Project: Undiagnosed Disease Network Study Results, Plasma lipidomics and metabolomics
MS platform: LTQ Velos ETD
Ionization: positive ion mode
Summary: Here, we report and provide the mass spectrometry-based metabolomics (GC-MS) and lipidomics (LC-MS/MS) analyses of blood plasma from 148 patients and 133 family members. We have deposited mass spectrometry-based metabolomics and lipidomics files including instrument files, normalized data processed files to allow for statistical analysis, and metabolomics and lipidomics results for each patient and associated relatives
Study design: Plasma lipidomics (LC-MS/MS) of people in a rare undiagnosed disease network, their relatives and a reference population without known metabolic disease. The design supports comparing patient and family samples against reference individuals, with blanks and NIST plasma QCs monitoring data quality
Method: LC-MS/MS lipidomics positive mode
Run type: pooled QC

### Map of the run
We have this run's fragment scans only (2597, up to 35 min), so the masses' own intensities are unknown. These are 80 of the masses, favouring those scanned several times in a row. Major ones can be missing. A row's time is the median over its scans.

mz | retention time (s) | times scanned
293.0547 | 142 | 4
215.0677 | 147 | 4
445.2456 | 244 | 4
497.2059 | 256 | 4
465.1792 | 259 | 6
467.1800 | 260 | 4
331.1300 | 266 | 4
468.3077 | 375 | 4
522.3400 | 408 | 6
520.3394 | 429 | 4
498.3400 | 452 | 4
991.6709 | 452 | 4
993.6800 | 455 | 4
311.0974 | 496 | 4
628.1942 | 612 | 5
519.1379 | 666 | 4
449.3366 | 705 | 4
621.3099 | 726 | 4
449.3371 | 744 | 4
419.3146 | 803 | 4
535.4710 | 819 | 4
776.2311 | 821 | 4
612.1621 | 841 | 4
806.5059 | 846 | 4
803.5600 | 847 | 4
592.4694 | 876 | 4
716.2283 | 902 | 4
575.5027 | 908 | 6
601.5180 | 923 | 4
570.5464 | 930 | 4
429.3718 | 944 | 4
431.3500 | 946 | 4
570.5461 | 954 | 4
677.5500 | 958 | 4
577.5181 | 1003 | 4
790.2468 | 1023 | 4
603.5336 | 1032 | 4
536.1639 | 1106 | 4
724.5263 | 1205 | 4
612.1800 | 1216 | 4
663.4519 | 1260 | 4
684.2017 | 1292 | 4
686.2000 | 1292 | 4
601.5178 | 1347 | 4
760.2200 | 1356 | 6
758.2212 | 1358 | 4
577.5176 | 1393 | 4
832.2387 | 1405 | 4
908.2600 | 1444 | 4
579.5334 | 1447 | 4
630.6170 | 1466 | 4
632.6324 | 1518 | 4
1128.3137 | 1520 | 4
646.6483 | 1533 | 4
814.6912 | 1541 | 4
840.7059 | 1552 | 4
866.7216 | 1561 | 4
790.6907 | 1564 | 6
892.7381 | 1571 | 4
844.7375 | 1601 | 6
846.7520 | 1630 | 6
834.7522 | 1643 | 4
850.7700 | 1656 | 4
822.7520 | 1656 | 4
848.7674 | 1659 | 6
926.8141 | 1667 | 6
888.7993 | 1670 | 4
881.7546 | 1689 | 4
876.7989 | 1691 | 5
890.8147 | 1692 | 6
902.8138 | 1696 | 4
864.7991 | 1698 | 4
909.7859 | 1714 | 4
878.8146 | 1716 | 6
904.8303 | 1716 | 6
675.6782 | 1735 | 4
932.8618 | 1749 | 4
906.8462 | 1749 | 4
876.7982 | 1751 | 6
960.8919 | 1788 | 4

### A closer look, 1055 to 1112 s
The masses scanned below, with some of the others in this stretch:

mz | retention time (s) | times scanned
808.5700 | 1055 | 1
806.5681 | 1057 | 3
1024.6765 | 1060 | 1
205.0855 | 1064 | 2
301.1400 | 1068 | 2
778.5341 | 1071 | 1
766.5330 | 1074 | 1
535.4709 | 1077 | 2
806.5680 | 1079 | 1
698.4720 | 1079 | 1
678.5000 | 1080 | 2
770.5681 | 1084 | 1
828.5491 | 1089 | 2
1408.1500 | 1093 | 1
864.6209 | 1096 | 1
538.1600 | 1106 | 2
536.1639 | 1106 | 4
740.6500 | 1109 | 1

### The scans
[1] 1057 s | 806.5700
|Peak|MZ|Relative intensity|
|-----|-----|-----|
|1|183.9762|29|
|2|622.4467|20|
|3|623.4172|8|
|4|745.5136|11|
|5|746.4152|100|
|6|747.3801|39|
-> Best ion formula, uncertain: C46H81NO8P+. A better scan would help confirm this. Much of the strong signal is not assigned to this ion.

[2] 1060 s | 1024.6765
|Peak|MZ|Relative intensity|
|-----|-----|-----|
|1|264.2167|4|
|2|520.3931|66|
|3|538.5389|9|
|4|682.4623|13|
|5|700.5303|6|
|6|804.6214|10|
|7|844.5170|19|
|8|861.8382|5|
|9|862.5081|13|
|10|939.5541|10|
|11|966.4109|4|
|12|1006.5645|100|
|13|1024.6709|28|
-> Best ion formula, uncertain: C52H98NO18+. A better scan would help confirm this. Much of the strong signal is not assigned to this ion.

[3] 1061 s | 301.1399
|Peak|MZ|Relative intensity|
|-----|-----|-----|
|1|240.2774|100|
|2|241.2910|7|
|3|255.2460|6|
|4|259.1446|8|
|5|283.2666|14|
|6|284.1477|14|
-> Ion formula C16H22NaO4+; adduct and structure open. This ion alone may not settle the call.

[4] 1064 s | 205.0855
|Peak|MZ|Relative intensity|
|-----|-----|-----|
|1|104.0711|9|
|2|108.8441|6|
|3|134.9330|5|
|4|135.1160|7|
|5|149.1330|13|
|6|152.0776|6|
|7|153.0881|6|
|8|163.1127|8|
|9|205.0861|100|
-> Best ion formula, uncertain: C12H13O3+. A better scan would help confirm this.

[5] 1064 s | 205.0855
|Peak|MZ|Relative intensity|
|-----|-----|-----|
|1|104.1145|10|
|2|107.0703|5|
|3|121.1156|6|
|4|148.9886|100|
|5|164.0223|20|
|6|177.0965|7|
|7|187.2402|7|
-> Best ion formula, uncertain: C12H13O3+. A better scan would help confirm this. Much of the strong signal is not assigned to this ion.

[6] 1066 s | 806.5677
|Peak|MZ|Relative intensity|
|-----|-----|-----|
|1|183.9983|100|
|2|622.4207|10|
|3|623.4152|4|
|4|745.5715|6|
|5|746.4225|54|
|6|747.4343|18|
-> Best ion formula, uncertain: C46H81NO8P+. Much of the strong signal is not assigned to this ion.

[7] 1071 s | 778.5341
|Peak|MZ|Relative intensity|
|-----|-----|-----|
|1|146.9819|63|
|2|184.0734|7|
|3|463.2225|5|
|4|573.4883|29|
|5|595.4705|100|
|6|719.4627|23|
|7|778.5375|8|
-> Best ion formula, uncertain: C42H78NNaO8P+. Class: Glycerophospholipids.
Fragment ions:
  778.5375 C42H78NNaO8P+ (precursor)
  719.4627 C39H69NaO8P+ loss of C3H9N
  573.4883 C37H65O4+
  463.2225 C23H37NaO6P+
  146.9819 C2H5NaO4P+

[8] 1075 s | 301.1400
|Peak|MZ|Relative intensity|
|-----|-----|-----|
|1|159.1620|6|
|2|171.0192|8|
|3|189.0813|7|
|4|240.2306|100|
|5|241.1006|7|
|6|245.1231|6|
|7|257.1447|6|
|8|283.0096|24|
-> Ion formula C16H22NaO4+; adduct and structure open. This ion alone may not settle the call.

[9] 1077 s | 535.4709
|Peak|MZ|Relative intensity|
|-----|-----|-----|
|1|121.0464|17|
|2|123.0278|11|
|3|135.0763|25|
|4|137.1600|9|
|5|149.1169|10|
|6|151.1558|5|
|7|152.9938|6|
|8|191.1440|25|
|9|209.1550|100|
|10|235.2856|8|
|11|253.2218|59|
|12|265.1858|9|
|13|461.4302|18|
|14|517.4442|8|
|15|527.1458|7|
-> Ion formula C34H63O4+; adduct and structure open. A better scan would help confirm this.

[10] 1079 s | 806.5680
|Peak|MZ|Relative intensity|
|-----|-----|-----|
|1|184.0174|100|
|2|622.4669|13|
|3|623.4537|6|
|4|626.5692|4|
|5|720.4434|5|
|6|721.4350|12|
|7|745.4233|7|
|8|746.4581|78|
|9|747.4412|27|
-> Best ion formula, uncertain: C46H81NO8P+. A better scan would help confirm this. Much of the strong signal is not assigned to this ion.

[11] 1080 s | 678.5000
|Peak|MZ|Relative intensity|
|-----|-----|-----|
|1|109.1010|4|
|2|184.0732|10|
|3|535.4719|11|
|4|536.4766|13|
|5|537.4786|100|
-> Reads as inorganic or metal-containing ion. A better scan would help confirm this.

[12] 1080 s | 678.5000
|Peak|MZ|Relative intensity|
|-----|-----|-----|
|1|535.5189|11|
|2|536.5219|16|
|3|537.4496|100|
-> Reads as inorganic or metal-containing ion. A better scan would help confirm this.

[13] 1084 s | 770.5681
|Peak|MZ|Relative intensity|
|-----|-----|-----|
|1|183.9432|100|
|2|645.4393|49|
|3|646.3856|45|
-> Best ion formula, uncertain: C43H81NO8P+. A better scan would help confirm this. Much of the strong signal is not assigned to this ion.

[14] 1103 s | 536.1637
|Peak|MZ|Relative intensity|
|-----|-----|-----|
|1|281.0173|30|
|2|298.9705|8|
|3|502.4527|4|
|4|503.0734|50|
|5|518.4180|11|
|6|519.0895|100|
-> Reads as siloxane background ion. A better scan would help confirm this.

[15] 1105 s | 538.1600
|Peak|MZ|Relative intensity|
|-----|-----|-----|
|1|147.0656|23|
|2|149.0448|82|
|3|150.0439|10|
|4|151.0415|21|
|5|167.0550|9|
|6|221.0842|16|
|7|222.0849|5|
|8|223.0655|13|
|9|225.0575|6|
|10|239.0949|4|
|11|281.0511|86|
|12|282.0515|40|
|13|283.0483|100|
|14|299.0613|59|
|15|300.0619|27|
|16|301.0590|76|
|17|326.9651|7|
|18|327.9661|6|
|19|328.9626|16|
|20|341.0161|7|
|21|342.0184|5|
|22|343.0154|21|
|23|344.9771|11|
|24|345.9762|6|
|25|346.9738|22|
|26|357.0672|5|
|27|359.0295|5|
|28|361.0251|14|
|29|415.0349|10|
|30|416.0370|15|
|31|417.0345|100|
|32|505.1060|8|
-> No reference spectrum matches. Formula: undetermined. By mass alone: 149.0448 C5H9O5+, 147.0656 C6H11O4+.

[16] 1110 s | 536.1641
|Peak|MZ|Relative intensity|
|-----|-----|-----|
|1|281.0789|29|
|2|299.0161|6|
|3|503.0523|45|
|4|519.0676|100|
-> Reads as siloxane background ion. A better scan would help confirm this.

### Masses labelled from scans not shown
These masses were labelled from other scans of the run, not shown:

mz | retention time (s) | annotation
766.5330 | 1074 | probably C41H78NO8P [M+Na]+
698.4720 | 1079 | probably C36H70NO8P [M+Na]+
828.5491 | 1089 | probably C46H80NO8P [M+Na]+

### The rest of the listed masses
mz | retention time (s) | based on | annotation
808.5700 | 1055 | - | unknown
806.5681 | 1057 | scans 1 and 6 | tentatively C46H81NO8P+ (the spectrum may be mixed)
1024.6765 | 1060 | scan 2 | tentatively C52H98NO18+ (the spectrum may be mixed)
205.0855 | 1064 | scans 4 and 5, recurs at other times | tentatively C12H13O3+ (perhaps background, or a peak's tail)
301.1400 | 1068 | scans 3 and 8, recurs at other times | probably C16H22NaO4+ (perhaps background, or a peak's tail)
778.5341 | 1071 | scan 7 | tentatively C42H78NNaO8P+
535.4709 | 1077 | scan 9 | probably C34H63O4+
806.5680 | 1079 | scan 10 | tentatively C46H81NO8P+ (the spectrum may be mixed)
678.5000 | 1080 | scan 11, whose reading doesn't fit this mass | unknown
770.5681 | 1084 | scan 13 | tentatively C43H81NO8P+ (the spectrum may be mixed)
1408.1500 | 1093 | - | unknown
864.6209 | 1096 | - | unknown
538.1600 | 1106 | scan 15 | unknown
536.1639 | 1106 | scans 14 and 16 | probably a siloxane background ion
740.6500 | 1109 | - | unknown